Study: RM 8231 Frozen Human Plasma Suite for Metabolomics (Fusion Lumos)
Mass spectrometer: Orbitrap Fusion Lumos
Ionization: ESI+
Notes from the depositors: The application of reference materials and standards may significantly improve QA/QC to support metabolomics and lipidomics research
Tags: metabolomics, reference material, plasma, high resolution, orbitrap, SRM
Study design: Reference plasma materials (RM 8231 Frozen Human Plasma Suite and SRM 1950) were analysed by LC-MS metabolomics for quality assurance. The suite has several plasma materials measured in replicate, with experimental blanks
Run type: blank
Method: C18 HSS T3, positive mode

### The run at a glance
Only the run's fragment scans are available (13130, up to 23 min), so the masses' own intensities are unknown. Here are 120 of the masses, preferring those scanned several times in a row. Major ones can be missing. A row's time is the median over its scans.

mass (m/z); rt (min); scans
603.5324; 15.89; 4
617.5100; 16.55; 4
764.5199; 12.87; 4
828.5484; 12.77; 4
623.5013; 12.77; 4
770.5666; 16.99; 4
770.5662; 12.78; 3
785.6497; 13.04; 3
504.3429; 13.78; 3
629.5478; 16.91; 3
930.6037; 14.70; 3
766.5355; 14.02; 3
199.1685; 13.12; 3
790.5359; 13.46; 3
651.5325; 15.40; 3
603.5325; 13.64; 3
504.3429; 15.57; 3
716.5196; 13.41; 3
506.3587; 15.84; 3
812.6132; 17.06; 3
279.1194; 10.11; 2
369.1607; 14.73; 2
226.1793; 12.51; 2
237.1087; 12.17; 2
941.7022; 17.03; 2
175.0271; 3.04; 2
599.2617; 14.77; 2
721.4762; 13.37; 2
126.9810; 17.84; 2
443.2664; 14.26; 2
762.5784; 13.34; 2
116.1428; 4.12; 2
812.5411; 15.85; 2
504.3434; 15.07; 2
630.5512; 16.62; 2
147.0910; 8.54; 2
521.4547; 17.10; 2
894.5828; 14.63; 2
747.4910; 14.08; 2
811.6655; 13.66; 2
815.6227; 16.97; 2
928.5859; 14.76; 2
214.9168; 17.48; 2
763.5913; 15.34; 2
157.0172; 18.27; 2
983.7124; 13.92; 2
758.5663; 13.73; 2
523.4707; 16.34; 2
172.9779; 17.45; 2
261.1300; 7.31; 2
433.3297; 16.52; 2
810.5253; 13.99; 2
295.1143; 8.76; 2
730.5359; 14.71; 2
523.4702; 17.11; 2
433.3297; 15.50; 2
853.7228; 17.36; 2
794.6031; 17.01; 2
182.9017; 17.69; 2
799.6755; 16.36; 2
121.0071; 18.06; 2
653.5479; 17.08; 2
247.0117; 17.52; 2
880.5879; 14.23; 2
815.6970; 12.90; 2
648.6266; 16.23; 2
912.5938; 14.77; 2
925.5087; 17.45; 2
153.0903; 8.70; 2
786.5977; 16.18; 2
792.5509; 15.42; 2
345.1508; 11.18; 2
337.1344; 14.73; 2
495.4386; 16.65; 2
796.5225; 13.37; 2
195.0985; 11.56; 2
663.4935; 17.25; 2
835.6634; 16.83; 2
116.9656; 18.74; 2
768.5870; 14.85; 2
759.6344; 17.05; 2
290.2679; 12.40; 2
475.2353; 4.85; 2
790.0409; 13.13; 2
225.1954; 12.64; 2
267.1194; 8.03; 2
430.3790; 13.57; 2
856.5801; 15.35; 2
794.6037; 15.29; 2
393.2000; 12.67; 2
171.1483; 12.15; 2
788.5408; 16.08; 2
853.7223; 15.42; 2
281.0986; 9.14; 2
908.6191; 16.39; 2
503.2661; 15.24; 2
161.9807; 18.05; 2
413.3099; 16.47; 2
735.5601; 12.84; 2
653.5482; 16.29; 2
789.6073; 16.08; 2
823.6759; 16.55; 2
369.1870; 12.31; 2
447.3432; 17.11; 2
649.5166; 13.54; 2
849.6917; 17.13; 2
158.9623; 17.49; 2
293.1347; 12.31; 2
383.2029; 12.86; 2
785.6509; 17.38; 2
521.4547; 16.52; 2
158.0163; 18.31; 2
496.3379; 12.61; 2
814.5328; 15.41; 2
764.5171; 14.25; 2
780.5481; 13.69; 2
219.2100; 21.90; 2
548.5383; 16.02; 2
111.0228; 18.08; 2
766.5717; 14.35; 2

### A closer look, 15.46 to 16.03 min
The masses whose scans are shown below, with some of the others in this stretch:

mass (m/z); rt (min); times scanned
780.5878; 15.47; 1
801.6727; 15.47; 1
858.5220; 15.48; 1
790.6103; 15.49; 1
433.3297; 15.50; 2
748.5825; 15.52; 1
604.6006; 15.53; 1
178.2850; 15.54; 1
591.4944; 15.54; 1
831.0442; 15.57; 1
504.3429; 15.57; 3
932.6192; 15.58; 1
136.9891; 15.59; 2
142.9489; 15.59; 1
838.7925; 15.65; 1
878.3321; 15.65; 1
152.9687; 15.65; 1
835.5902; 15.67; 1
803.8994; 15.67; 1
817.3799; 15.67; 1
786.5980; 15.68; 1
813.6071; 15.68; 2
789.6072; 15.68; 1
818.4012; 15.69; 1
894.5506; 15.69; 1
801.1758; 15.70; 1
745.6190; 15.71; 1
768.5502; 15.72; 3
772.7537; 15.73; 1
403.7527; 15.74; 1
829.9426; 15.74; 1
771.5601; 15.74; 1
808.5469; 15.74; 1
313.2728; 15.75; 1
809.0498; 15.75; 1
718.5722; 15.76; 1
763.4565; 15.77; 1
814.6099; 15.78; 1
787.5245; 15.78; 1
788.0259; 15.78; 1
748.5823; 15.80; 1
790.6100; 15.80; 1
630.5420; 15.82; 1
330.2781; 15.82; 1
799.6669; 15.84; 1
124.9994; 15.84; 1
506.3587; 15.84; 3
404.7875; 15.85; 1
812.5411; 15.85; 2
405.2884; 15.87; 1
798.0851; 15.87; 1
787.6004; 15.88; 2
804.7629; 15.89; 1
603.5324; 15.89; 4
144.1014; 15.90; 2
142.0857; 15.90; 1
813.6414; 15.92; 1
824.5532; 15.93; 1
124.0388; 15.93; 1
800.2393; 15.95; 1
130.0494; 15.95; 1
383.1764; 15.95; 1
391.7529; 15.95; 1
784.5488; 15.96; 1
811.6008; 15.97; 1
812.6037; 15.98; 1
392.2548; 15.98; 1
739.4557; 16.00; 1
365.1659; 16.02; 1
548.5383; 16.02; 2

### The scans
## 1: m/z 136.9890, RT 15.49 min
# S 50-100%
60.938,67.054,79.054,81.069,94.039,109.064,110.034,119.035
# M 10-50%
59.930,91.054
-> No formula scored well. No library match.

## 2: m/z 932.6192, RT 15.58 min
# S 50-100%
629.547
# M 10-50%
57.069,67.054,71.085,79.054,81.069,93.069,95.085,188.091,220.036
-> Tentative composition C49H91NO13P+.
Annotated peaks:
  57.069 C4H9+
  67.054 C5H7+
  71.085 C5H11+
  79.054 C6H7+
  81.069 C6H9+
  93.069 C7H9+
  95.085 C7H11+
  188.091 C8H14NO4+
  220.036 C7H11NO5P+
  629.547 C41H73O4+

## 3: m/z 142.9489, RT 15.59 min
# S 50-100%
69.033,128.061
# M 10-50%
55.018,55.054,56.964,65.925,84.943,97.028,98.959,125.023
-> Mass differences fit CO2 to 98.959. No formula scored well. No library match.

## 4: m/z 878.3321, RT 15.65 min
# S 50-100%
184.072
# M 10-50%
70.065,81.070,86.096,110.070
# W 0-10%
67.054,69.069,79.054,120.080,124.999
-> Fragments with one fitting formula: 120.080 C8H10N+, 110.070 C5H8N3+, 86.096 C5H12N+, 81.070 C6H9+, 79.054 C6H7+, 70.065 C4H8N+, 69.069 C5H9+, 67.054 C5H7+. No formula scored well. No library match.

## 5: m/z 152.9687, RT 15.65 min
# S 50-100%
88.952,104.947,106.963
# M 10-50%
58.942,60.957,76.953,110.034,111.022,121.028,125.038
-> Mass differences fit CH2O2 to 106.963, CH2O2 + H2O to 88.952. No formula scored well. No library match.

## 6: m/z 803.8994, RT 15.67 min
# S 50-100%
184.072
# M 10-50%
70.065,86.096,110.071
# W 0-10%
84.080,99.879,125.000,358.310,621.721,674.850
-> Fragments with one fitting formula: 110.071 C5H8N3+, 86.096 C5H12N+, 84.080 C5H10N+, 70.065 C4H8N+. No formula scored well. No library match.

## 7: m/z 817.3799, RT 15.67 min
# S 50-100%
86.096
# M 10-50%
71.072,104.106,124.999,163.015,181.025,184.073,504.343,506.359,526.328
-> Fragments with one fitting formula: 104.106 C5H14NO+, 86.096 C5H12N+. No formula scored well. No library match.

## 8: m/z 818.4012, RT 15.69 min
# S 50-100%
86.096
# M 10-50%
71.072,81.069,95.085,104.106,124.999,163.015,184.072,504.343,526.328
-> Fragments with one fitting formula: 104.106 C5H14NO+, 95.085 C7H11+, 86.096 C5H12N+, 81.069 C6H9+. No formula scored well. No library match.

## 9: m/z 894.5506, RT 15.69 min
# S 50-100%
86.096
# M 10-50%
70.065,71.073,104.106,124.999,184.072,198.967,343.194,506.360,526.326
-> Fragments with one fitting formula: 104.106 C5H14NO+, 86.096 C5H12N+, 70.065 C4H8N+. Commonly read as 104.106 (choline), 70.065 (proline immonium), though other structures fit. No formula scored well. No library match.

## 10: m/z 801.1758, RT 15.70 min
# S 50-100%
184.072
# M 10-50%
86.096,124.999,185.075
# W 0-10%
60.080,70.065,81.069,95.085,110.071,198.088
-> Fragments with one fitting formula: 95.085 C7H11+, 86.096 C5H12N+, 81.069 C6H9+, 70.065 C4H8N+. No formula scored well. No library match.

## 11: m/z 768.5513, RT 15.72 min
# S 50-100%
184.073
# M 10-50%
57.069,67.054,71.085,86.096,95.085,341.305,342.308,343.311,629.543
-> Ion C43H79NO8P+, likely [M+H]+ of C43H78NO8P; structure open. Likely class: Glycerophospholipids.
Annotated peaks:
  57.069 C4H9+
  67.054 C5H7+
  71.085 C5H11+
  86.096 C5H12N+
  95.085 C7H11+
  184.073 C5H15NO4P+
  341.305 C24H39N+•

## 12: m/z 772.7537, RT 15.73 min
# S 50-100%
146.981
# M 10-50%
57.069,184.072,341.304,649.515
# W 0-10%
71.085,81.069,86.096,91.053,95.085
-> Fragments with one fitting formula: 95.085 C7H11+, 91.053 C7H7+, 86.096 C5H12N+, 81.069 C6H9+, 71.085 C5H11+, 57.069 C4H9+. No formula scored well. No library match.

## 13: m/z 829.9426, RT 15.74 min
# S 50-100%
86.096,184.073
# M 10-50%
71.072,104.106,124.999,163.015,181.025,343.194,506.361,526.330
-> Fragments with one fitting formula: 104.106 C5H14NO+, 86.096 C5H12N+. No formula scored well. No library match.

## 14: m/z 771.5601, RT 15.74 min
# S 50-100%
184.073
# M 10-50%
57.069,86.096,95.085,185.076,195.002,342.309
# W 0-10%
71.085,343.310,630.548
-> Tentative composition C42H80N2O8P+. This scan alone may not settle the call.
Annotated peaks:
  57.069 C4H9+
  71.085 C5H11+
  86.096 C5H12N+
  95.085 C7H11+
  184.073 C5H15NO4P+

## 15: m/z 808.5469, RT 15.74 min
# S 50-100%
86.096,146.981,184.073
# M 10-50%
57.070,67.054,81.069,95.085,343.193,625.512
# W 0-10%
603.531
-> Fragments with one fitting formula: 95.085 C7H11+, 86.096 C5H12N+, 81.069 C6H9+, 67.054 C5H7+, 57.070 C4H9+. No formula scored well. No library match.

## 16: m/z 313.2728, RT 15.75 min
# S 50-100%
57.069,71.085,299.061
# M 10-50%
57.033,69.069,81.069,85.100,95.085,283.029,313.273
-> A weak lead: MG 16:0, C19H38O4, [M+H-H2O]+.
Annotated peaks:
  57.033 C3H5O+
  57.069 C4H9+
  69.069 C5H9+
  71.085 C5H11+
  81.069 C6H9+
  85.100 C6H13+
  95.085 C7H11+
  313.273 C19H37O3+ (precursor)

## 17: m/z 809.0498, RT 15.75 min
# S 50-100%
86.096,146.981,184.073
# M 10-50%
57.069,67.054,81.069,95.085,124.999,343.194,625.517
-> Fragments with one fitting formula: 95.085 C7H11+, 86.096 C5H12N+, 81.069 C6H9+, 67.054 C5H7+, 57.069 C4H9+. No formula scored well. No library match.

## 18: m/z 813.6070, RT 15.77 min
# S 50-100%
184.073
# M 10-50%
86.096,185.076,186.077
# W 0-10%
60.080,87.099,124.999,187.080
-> Tentative composition C45H86N2O8P+. Another ion of the same compound would help confirm this.
Annotated peaks:
  86.096 C5H12N+
  124.999 C2H6O4P+
  184.073 C5H15NO4P+

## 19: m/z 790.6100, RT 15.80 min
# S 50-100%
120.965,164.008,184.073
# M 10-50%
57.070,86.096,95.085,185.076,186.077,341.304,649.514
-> Fragments with one fitting formula: 95.085 C7H11+, 86.096 C5H12N+, 57.070 C4H9+. No formula scored well. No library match.

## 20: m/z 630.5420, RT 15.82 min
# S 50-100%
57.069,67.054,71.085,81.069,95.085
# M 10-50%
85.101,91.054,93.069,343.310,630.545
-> Fragments with one fitting formula: 95.085 C7H11+, 93.069 C7H9+, 91.054 C7H7+, 85.101 C6H13+, 81.069 C6H9+, 71.085 C5H11+, 67.054 C5H7+, 57.069 C4H9+. Commonly read as 91.054 (benzyl or tropylium), though other structures fit. Candidate ion formulas, none certain: C40H72NO4+, score 0.24. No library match.

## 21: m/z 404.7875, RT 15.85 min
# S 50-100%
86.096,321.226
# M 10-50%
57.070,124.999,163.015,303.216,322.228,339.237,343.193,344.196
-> Fragments with one fitting formula: 86.096 C5H12N+, 57.070 C4H9+. No formula scored well. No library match.

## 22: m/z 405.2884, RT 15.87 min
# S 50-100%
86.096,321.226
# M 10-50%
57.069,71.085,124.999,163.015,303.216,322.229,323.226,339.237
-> Fragments with one fitting formula: 86.096 C5H12N+, 71.085 C5H11+, 57.069 C4H9+. No formula scored well. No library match.

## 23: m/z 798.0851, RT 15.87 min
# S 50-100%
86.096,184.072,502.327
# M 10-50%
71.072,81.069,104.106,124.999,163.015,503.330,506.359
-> Fragments with one fitting formula: 104.106 C5H14NO+, 86.096 C5H12N+, 81.069 C6H9+. No formula scored well. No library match.

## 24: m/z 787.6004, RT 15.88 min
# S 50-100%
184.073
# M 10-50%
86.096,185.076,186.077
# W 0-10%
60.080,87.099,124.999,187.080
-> Tentative composition C44H85NO8P+. The selected precursor is its M+1 isotope peak.

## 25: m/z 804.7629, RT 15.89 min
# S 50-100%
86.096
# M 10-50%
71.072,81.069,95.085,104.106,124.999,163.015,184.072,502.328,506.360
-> Fragments with one fitting formula: 104.106 C5H14NO+, 95.085 C7H11+, 86.096 C5H12N+, 81.069 C6H9+. Commonly read as 104.106 (choline), though other structures fit. No formula scored well. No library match.

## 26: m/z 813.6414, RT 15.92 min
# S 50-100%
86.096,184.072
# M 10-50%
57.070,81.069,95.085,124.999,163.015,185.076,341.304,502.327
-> Fragments with one fitting formula: 95.085 C7H11+, 86.096 C5H12N+, 81.069 C6H9+, 57.070 C4H9+. No formula scored well. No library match.

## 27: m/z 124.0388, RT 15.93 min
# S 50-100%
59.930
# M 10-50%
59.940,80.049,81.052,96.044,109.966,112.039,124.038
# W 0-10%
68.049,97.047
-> Ion C6H6NO2+, likely [M+H]+ of C6H5NO2; structure open.

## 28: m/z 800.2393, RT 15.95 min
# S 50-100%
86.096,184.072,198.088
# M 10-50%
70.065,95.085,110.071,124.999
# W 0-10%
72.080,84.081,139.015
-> Fragments with one fitting formula: 110.071 C5H8N3+, 95.085 C7H11+, 86.096 C5H12N+, 84.081 C5H10N+, 72.080 C4H10N+, 70.065 C4H8N+. No formula scored well. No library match.

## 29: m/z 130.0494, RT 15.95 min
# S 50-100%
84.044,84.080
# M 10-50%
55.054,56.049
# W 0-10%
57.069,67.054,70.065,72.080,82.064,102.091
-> Ion C5H8NO3+, likely [M+H]+ of C5H7NO3; structure open.
Chance of each structure:
  Pyroglutamic acid, O=C1CCC(C(=O)O)N1 as [M+H]+ 0.14
  glutamic acid, NC(CCC(=O)O)C(=O)O as [M+H-H2O]+ 0.11
  4-Oxoproline, O=C1CNC(C(=O)O)C1 as [M+H]+ 0.05
  something else 0.70
Annotated peaks:
  55.054 C4H7+ (loss of CHNO3)
  56.049 C3H6N+ (loss of C2H2O3)
  84.044 C4H6NO+ (loss of CH2O2)

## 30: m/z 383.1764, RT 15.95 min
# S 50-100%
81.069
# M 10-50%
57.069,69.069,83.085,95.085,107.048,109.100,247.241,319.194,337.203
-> Fragments with one fitting formula: 109.100 C8H13+, 107.048 C7H7O+, 95.085 C7H11+, 83.085 C6H11+, 81.069 C6H9+, 69.069 C5H9+, 57.069 C4H9+. No formula scored well. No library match.

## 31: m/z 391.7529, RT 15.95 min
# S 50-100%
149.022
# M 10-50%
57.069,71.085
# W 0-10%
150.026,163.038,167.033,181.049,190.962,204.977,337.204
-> Fragments with one fitting formula: 71.085 C5H11+, 57.069 C4H9+. No formula scored well. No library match.

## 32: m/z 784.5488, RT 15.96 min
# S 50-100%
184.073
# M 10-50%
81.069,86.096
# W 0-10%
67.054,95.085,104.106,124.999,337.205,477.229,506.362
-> Tentative composition C43H79NO9P+.
Annotated peaks:
  67.054 C5H7+
  81.069 C6H9+
  86.096 C5H12N+
  95.085 C7H11+
  104.106 C5H14NO+
  124.999 C2H6O4P+
  184.073 C5H15NO4P+

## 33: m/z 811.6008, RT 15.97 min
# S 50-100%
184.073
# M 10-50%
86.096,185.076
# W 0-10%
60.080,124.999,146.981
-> Probably PC 38:4, C46H84NO8P, as [M+H]+. The selected precursor is its M+1 isotope peak.

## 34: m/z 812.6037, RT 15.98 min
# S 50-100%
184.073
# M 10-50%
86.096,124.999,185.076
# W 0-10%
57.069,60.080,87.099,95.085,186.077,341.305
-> Tentative composition C46H85NO8P+. The selected precursor is its M+2 isotope peak.

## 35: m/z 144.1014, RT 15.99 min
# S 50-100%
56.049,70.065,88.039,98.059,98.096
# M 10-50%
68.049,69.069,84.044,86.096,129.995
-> Ion formula C7H14NO2+; adduct and structure open.
Annotated peaks:
  56.049 C3H6N+ (loss of C4H8O2)
  68.049 C4H6N+ (loss of C3H8O2)
  69.069 C5H9+ (loss of C2H5NO2)
  70.065 C4H8N+ (loss of C3H6O2)
  84.044 C4H6NO+ (loss of C3H8O)
  86.096 C5H12N+ (loss of C2H2O2)
  88.039 C3H6NO2+ (loss of C4H8)
  98.059 C5H8NO+ (loss of C2H6O)
  98.096 C6H12N+ (loss of CH2O2)

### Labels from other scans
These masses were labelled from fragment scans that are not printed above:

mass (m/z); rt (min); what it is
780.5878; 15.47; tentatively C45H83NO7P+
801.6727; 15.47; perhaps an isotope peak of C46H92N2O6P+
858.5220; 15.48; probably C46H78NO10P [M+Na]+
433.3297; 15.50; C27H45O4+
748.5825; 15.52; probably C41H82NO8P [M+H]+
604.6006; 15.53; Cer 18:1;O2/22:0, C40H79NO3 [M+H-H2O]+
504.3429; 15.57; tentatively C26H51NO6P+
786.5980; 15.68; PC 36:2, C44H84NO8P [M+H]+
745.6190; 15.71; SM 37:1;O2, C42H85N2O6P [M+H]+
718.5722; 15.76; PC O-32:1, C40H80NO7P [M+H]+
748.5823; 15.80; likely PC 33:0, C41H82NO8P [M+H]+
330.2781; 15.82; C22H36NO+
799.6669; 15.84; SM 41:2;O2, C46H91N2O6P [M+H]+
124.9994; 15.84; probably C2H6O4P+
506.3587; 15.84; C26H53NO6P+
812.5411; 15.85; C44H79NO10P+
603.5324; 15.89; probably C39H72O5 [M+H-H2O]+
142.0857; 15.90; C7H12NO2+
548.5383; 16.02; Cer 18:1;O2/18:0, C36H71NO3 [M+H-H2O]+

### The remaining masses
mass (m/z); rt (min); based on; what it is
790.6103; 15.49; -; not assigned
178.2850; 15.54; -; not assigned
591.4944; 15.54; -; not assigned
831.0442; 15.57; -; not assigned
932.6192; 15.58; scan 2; tentatively C49H91NO13P+
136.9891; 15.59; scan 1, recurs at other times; not assigned (perhaps background, or a peak's tail)
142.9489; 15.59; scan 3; not assigned
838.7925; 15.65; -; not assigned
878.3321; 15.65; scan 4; not assigned
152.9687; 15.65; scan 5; not assigned
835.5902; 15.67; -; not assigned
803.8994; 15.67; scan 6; not assigned
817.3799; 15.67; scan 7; not assigned
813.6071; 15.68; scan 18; tentatively C45H86N2O8P+
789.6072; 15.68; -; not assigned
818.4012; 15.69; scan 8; not assigned
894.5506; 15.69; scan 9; not assigned
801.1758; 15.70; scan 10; not assigned
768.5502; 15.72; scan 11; probably C43H78NO8P [M+H]+
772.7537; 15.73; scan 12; not assigned
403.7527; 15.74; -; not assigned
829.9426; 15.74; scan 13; not assigned
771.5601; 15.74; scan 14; tentatively C42H80N2O8P+
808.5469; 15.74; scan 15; not assigned
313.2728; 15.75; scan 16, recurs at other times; tentatively MG 16:0, C19H38O4 [M+H-H2O]+ (perhaps background, or a peak's tail)
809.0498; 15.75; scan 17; not assigned
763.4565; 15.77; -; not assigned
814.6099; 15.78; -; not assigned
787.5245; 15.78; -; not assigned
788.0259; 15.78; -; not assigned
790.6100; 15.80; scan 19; not assigned
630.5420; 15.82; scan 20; not assigned
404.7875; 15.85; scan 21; not assigned
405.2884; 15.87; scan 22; not assigned
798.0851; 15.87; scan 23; not assigned
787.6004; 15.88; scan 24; perhaps an isotope peak of C44H85NO8P+
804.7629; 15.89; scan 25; not assigned
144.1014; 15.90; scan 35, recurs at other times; C7H14NO2+ (perhaps background, or a peak's tail)
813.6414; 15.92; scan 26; not assigned
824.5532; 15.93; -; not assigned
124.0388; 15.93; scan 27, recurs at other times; probably C6H5NO2 [M+H]+ (perhaps background, or a peak's tail)
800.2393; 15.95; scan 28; not assigned
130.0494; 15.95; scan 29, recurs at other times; probably C5H7NO3 [M+H]+ (perhaps background, or a peak's tail)
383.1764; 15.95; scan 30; not assigned
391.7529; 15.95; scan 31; not assigned
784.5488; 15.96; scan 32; tentatively C43H79NO9P+
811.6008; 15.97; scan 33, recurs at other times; perhaps an isotope peak of C46H85NO8P+ (perhaps background, or a peak's tail)
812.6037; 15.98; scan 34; perhaps an isotope peak of C46H85NO8P+
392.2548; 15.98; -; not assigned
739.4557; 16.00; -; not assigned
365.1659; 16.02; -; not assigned